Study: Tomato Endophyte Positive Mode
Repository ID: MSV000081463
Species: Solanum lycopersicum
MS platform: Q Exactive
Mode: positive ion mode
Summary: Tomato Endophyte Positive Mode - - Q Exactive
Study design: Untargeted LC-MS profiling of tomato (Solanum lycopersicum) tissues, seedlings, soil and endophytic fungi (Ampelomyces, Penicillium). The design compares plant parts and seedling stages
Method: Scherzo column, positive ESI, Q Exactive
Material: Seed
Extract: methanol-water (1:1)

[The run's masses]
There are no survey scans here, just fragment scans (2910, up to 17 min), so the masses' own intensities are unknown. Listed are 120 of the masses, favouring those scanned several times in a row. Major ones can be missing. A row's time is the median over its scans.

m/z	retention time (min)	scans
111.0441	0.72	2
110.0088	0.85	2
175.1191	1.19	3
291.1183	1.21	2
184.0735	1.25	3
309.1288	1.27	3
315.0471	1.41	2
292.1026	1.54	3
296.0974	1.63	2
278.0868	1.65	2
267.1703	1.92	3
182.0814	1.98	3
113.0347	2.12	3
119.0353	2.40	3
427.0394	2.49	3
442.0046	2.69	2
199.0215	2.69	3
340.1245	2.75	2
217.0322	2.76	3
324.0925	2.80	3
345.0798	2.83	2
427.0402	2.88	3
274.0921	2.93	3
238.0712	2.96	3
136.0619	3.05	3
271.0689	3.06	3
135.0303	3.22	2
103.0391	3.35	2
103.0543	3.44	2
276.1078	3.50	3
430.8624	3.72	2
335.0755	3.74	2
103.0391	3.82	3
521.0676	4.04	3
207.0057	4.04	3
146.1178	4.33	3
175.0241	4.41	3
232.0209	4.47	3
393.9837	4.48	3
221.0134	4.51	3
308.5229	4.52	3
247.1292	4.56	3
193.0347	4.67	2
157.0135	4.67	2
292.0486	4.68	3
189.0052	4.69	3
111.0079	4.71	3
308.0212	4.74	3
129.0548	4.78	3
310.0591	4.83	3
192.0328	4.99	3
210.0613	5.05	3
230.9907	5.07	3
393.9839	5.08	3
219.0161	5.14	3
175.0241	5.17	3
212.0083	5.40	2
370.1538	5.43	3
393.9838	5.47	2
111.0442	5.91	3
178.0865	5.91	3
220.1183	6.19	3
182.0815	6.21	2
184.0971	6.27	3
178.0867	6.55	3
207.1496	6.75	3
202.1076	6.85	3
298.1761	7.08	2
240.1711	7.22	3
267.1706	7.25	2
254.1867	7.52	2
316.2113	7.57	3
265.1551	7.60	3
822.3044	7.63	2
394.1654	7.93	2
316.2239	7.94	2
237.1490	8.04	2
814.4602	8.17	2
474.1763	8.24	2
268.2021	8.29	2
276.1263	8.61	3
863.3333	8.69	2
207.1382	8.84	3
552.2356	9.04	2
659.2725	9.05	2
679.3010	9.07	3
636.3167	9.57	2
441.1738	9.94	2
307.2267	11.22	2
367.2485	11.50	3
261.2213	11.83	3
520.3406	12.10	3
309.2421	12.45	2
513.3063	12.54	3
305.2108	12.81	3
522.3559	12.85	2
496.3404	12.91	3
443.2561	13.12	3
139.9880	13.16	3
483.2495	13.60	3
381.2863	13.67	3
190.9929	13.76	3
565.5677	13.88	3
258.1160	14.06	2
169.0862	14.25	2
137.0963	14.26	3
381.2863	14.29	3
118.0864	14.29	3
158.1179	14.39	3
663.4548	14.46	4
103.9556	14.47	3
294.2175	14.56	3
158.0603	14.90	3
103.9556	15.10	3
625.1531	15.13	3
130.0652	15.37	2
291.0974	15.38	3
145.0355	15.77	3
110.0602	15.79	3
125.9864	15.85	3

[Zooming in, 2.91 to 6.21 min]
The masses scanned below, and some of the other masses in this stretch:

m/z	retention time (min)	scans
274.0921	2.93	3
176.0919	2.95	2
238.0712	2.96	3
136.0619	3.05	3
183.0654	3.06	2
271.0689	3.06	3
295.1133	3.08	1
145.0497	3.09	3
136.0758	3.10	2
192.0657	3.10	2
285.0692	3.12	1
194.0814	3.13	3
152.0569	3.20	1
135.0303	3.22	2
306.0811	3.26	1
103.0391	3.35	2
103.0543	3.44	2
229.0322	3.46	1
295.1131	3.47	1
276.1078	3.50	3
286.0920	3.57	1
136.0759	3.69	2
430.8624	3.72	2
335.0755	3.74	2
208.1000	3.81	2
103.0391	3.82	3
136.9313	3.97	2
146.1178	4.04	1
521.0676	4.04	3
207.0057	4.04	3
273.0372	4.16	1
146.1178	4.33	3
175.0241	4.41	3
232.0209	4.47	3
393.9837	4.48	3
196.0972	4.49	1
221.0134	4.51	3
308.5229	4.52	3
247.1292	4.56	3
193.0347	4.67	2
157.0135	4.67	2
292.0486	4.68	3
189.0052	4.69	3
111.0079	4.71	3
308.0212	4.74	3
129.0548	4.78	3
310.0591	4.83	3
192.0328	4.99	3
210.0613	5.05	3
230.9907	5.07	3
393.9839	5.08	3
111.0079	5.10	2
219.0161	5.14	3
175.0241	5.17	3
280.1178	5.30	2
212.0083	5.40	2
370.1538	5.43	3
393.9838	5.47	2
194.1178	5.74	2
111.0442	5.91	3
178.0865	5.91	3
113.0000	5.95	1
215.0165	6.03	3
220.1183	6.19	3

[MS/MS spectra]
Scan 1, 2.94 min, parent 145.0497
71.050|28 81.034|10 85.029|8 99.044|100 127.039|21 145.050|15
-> Ion formula C6H9O4+; adduct and structure open. (p = 1.00).
Peaks:
- 145.050 C6H9O4+ precursor
- 127.039 C6H7O3+
- 99.044 C5H7O2+
- 85.029 C4H5O2+
- 81.034 C5H5O+
- 71.050 C4H7O+

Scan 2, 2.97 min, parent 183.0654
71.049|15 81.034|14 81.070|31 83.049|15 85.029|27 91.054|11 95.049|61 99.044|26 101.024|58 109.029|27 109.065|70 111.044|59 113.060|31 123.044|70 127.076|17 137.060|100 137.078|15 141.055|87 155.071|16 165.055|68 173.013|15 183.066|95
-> Ion formula C9H11O4+; adduct and structure open. (p = 0.99).
Peaks:
- 183.066 C9H11O4+ precursor
- 165.055 C9H9O3+
- 155.071 C8H11O3+
- 141.055 C7H9O3+
- 137.060 C8H9O2+
- 127.076 C7H11O2+
- 123.044 C7H7O2+
- 113.060 C6H9O2+
- 111.044 C6H7O2+
- 109.065 C7H9O+
- 109.029 C6H5O2+
- 101.024 C4H5O3+
- 99.044 C5H7O2+
- 95.049 C6H7O+
- 91.054 C7H7+
- 85.029 C4H5O2+
- 83.049 C5H7O+
- 81.070 C6H9+
- 81.034 C5H5O+
- 71.049 C4H7O+

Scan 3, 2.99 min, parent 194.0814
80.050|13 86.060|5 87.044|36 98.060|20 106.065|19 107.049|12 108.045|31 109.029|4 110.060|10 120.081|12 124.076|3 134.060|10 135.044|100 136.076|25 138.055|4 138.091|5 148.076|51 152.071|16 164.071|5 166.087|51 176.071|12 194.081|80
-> Ion formula C10H12NO3+; adduct and structure open. (p = 0.99).
Peaks:
- 194.081 C10H12NO3+ precursor
- 176.071 C10H10NO2+
- 166.087 C9H12NO2+
- 164.071 C9H10NO2+
- 152.071 C8H10NO2+
- 148.076 C9H10NO+
- 138.091 C8H12NO+
- 138.055 C7H8NO2+
- 136.076 C8H10NO+
- 135.044 C8H7O2+
- 134.060 C8H8NO+
- 120.081 C8H10N+
- 110.060 C6H8NO+
- 109.029 C6H5O2+
- 108.045 C6H6NO+
- 107.049 C7H7O+
- 106.065 C7H8N+
- 98.060 C5H8NO+
- 87.044 C4H7O2+
- 86.060 C4H8NO+
- 80.050 C5H6N+

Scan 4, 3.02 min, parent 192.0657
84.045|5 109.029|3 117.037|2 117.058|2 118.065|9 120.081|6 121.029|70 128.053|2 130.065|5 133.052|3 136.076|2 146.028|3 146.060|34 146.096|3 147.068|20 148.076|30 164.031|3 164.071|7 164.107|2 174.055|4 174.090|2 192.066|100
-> Ion formula C10H10NO3+; adduct and structure open. Possibly formed in the source. (p = 0.99).
Peaks:
- 192.066 C10H10NO3+ precursor
- 174.055 C10H8NO2+
- 164.071 C9H10NO2+
- 148.076 C9H10NO+
- 147.068 C9H9NO+•
- 146.060 C9H8NO+
- 130.065 C9H8N+
- 121.029 C7H5O2+
- 120.081 C8H10N+
- 118.065 C8H8N+
- 84.045 C4H6NO+

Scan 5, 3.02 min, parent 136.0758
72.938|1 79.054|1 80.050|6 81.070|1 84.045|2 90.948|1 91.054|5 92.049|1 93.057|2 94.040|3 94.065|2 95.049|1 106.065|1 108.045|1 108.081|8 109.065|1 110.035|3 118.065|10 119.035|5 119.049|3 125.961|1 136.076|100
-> Ion formula C8H10NO+; adduct and structure open. (p = 1.00).
Peaks:
- 136.076 C8H10NO+ precursor
- 119.049 C8H7O+
- 118.065 C8H8N+
- 109.065 C7H9O+
- 108.081 C7H10N+
- 108.045 C6H6NO+
- 106.065 C7H8N+
- 95.049 C6H7O+
- 94.065 C6H8N+
- 93.057 C6H7N+•
- 92.049 C6H6N+
- 91.054 C7H7+
- 84.045 C4H6NO+
- 81.070 C6H9+
- 80.050 C5H6N+
- 79.054 C6H7+

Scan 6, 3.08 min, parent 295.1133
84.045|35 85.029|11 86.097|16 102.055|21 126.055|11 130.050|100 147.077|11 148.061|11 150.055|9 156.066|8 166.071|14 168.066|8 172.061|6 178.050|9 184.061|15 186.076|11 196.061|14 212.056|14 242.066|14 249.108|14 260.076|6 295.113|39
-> Best ion formula, uncertain: C10H19N2O8+. (p = 0.72).
Peaks:
- 295.113 C10H19N2O8+ precursor
- 260.076 C10H14NO7+
- 249.108 C9H17N2O6+
- 242.066 C10H12NO6+
- 212.056 C9H10NO5+
- 196.061 C9H10NO4+
- 186.076 C8H12NO4+
- 184.061 C8H10NO4+
- 178.050 C9H8NO3+
- 172.061 C7H10NO4+
- 168.066 C8H10NO3+
- 166.071 C5H12NO5+
- 156.066 C7H10NO3+
- 150.055 C8H8NO2+
- 148.061 C5H10NO4+
- 147.077 C5H11N2O3+
- 130.050 C5H8NO3+
- 126.055 C6H8NO2+
- 102.055 C4H8NO2+
- 86.097 C5H12N+
- 85.029 C4H5O2+
- 84.045 C4H6NO+

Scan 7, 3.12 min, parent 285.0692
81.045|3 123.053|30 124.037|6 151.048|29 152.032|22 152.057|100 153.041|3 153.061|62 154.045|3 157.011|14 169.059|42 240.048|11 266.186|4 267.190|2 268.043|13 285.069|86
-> Best ion formula, uncertain: C9H14N2NaO7+.

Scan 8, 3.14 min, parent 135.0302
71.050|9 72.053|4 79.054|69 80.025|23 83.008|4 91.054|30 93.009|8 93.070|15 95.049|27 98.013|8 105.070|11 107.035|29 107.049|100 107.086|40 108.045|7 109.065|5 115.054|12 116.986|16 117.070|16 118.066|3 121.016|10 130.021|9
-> Ion formula C5H3N4O+; adduct and structure open. This scan alone may not settle the call.

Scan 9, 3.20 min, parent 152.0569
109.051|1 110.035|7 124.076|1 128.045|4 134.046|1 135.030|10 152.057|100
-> Neutral formula C5H5N5O ([M+H]+); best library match guanine, SMILES Nc1nc(=O)c2[nH]cnc2[nH]1.
Peaks:
- 152.057 C5H6N5O+ precursor
- 135.030 C5H3N4O+
- 134.046 C5H4N5+
- 110.035 C4H4N3O+
- 109.051 C4H5N4+

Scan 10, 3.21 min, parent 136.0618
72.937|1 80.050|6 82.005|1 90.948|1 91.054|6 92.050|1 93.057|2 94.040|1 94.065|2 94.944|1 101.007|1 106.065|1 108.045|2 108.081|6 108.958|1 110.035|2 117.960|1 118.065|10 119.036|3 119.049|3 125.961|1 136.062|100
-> Ion formula C5H6N5+; adduct and structure open.

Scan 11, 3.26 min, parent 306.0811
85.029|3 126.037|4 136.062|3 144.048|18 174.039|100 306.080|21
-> Best ion formula, uncertain: C10H13N5NaO5+. This scan alone may not settle the call. (p = 0.77).
Peaks:
- 306.080 C10H13N5NaO5+ precursor
- 174.039 C5H5N5NaO+
Structure candidates for C10H13N5O5 [M+Na]+, most likely first:
- Guanosine, Nc1nc2c(ncn2C2OC(CO)C(O)C2O)c(=O)[nH]1 0.23
- something else 0.77

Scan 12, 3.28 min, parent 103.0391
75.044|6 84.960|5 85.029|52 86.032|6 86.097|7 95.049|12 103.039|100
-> Precursor loses H2O to 85.029, CO to 75.044. Fragments with one fitting formula: 85.029 C4H5O2+, 75.044 C3H7O2+.

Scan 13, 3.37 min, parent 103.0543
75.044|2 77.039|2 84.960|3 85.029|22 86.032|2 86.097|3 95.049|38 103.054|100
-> Best ion formula, uncertain: C8H7+. This scan alone may not settle the call.

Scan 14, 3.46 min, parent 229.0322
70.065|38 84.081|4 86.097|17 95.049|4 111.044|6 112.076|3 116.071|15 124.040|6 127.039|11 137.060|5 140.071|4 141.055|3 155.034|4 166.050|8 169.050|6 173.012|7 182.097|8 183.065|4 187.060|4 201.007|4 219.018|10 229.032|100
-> Fragments with one fitting formula: 127.039 C6H7O3+, 124.040 C6H6NO2+.

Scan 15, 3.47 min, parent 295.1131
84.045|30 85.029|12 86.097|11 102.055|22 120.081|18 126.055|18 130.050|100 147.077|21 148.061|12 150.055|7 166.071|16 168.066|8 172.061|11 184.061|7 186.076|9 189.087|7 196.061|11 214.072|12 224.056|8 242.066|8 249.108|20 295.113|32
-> Best ion formula, uncertain: C10H19N2O8+. (p = 0.72). Likely class: Carboxylic acids and derivatives.
Peaks:
- 295.113 C10H19N2O8+ precursor
- 249.108 C9H17N2O6+
- 242.066 C10H12NO6+
- 224.056 C10H10NO5+
- 214.072 C9H12NO5+
- 196.061 C9H10NO4+
- 189.087 C7H13N2O4+
- 186.076 C8H12NO4+
- 184.061 C8H10NO4+
- 172.061 C7H10NO4+
- 168.066 C8H10NO3+
- 166.071 C5H12NO5+
- 150.055 C8H8NO2+
- 148.061 C5H10NO4+
- 147.077 C5H11N2O3+
- 130.050 C5H8NO3+
- 126.055 C6H8NO2+
- 120.081 C8H10N+
- 102.055 C4H8NO2+
- 86.097 C5H12N+
- 85.029 C4H5O2+
- 84.045 C4H6NO+

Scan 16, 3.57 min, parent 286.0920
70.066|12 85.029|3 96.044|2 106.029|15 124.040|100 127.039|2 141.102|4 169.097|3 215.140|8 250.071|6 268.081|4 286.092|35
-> Ion formula C12H16NO7+; adduct and structure open. This scan alone may not settle the call. (p = 0.97).
Peaks:
- 286.092 C12H16NO7+ precursor
- 250.071 C12H12NO5+
- 124.040 C6H6NO2+
- 106.029 C6H4NO+
- 70.066 C4H8N+
Structure candidates, most likely first:
- Buchananine, O=C(OCC1OC(O)C(O)C(O)C1O)c1cccnc1 as [M+H]+ 0.23
- O=CC(O)C(O)C(O)C(O)COC(=O)c1ccncc1 as [M+H]+ 0.05
- O=CC(O)C(O)C(O)C(O)COC(=O)c1cccnc1 as [M+H]+ 0.04
- N-Glucosylnicotinate, O=C(O)c1ccc[n+](C2OC(CO)C(O)C(O)C2O)c1 as [M]+ 0.03
- something else 0.65

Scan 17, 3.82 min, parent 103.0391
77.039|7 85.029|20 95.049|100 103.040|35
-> C4H7O3+; most likely C4H6O3 as [M+H]+. No structure assigned.

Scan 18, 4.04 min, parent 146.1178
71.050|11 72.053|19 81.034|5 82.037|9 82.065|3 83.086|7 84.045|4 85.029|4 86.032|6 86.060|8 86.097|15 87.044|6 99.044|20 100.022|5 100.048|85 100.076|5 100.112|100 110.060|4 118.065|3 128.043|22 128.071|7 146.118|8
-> Ion formula C7H16NO2+; adduct and structure open.

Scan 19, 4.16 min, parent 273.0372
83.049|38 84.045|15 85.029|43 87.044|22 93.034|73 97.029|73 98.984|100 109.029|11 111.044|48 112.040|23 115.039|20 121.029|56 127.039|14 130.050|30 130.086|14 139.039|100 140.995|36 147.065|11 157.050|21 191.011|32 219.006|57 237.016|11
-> C7H14O9P+; most likely C7H13O9P as [M+H]+. No structure assigned. (p = 0.87).
Peaks:
- 237.016 C7H10O7P+
- 219.006 C7H8O6P+
- 191.011 C6H8O5P+
- 147.065 C6H11O4+
- 140.995 C2H6O5P+
- 139.039 C7H7O3+
- 127.039 C6H7O3+
- 121.029 C7H5O2+
- 115.039 C5H7O3+
- 111.044 C6H7O2+
- 109.029 C6H5O2+
- 98.984 H4O4P+
- 97.029 C5H5O2+
- 93.034 C6H5O+
- 87.044 C4H7O2+
- 85.029 C4H5O2+
- 83.049 C5H7O+
Structure candidates, most likely first:
- C=C(C(=O)O)C(O)C(O)C(O)COP(=O)(O)O as [M+H]+ (in silico) 0.07
- Sedoheptulose 7-phosphate, O=C(CO)C(O)C(O)C(O)C(O)COP(=O)(O)O as [M+H-H2O]+ 0.03
- something else 0.90

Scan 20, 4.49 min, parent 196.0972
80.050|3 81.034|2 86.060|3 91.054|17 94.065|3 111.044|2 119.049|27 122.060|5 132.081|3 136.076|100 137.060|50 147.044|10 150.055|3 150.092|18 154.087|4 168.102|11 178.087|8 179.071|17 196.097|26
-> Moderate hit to Tyrosine methyl ester, c1cc(O)ccc1CC(N)C(=O)OC; C10H13NO3 as [M+H]+. The formula is firmer than the structure.
Peaks:
- 196.097 C10H14NO3+ precursor
- 179.071 C10H11O3+
- 147.044 C9H7O2+
- 137.060 C8H9O2+
- 136.076 C8H10NO+
- 119.049 C8H7O+
- 91.054 C7H7+

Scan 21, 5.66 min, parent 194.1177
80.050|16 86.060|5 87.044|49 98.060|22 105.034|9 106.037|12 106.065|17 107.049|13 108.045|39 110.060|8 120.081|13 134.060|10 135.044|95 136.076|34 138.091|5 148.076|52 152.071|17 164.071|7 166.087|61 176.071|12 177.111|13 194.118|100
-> C11H16NO2+; most likely C11H15NO2 as [M+H]+. No structure assigned. (p = 0.85).
Peaks:
- 194.118 C11H16NO2+ precursor
- 166.087 C9H12NO2+
- 164.071 C9H10NO2+
- 152.071 C8H10NO2+
- 148.076 C9H10NO+
- 138.091 C8H12NO+
- 136.076 C8H10NO+
- 135.044 C8H7O2+
- 134.060 C8H8NO+
- 120.081 C8H10N+
- 110.060 C6H8NO+
- 108.045 C6H6NO+
- 107.049 C7H7O+
- 106.065 C7H8N+
- 105.034 C7H5O+
- 98.060 C5H8NO+
- 87.044 C4H7O2+
- 86.060 C4H8NO+
- 80.050 C5H6N+
Structure candidates, most likely first:
- isoproterenol, CC(C)NCC(O)c1ccc(O)c(O)c1 as [M+H-H2O]+ 0.05
- 2-phenyl-2-(propylamino)acetic acid, CCCNC(C(=O)O)c1ccccc1 as [M+H]+ 0.05
- 2-phenyl-2-(propan-2-ylamino)acetic acid, CC(C)NC(C(=O)O)c1ccccc1 as [M+H]+ 0.03
- something else 0.87

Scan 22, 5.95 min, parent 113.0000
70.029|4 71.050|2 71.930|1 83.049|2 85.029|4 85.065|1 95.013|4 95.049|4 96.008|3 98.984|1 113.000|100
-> Best ion formula, uncertain: CH6O4P+.

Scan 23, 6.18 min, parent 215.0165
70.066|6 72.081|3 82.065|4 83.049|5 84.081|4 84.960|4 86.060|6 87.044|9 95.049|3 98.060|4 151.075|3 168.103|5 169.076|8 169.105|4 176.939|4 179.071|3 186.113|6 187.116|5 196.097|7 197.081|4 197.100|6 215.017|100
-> Fragments with one fitting formula: 87.044 C4H7O2+.

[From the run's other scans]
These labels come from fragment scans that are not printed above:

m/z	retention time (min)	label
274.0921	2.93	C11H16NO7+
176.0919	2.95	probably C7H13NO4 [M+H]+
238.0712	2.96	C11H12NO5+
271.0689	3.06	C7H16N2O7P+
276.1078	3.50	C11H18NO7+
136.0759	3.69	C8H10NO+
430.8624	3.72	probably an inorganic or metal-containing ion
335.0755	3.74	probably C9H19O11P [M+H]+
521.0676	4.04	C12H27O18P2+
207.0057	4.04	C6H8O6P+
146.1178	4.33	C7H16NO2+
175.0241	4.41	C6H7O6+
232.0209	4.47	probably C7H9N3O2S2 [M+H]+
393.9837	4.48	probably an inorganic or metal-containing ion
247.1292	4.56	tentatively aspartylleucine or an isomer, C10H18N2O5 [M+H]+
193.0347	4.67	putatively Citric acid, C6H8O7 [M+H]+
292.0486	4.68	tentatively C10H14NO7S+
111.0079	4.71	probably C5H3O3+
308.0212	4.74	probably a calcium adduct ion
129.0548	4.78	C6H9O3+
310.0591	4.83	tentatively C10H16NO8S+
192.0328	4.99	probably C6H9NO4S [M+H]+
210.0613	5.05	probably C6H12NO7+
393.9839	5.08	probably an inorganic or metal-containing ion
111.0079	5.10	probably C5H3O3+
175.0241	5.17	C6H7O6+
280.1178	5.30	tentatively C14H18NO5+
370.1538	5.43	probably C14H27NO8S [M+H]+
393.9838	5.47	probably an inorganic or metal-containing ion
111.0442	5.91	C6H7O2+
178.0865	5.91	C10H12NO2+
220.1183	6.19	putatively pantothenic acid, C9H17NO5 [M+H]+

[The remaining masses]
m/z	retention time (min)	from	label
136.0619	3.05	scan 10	probably C5H6N5+
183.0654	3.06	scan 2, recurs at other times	C9H11O4+ (perhaps background, or a peak's tail)
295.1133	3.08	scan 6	tentatively C10H19N2O8+
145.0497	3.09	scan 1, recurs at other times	C6H9O4+ (perhaps background, or a peak's tail)
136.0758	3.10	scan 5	C8H10NO+
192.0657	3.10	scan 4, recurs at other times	C10H10NO3+ (perhaps background, or a peak's tail)
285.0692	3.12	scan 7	tentatively C9H14N2NaO7+
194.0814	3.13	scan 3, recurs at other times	C10H12NO3+ (perhaps background, or a peak's tail)
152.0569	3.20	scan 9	putatively guanine, C5H5N5O [M+H]+
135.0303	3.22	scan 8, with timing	probably [M+H-NH3]+ of the molecule that gives 152.0569 (putatively guanine)
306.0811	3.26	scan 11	tentatively C10H13N5NaO5+
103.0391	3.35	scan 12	not assigned
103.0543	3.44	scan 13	tentatively C8H7+
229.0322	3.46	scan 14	not assigned
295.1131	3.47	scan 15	tentatively C10H19N2O8+
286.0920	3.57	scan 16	probably C12H16NO7+
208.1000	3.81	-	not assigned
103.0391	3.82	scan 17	probably C4H6O3 [M+H]+
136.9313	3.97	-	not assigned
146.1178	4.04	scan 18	probably C7H16NO2+
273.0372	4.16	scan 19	probably C7H13O9P [M+H]+
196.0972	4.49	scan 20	tentatively Tyrosine methyl ester or an isomer, C10H13NO3 [M+H]+
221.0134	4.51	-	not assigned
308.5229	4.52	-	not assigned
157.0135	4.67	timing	probably [M+H-2H2O]+ of the molecule that gives 193.0347 (putatively Citric acid)
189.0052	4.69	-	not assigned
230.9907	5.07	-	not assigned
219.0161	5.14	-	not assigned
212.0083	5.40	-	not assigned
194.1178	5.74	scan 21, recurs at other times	probably C11H15NO2 [M+H]+ (perhaps background, or a peak's tail)
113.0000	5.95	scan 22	tentatively CH6O4P+
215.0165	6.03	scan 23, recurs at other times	not assigned (perhaps background, or a peak's tail)

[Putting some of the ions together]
- At 3.20 min, 2 masses probably come from one molecule, putatively guanine (C5H5N5O): 152.0569 [M+H]+ and 135.0303 [M+H-NH3]+.
- At 4.67 min, 2 masses probably come from one molecule, putatively Citric acid (C6H8O7): 193.0347 [M+H]+ and 157.0135 [M+H-2H2O]+.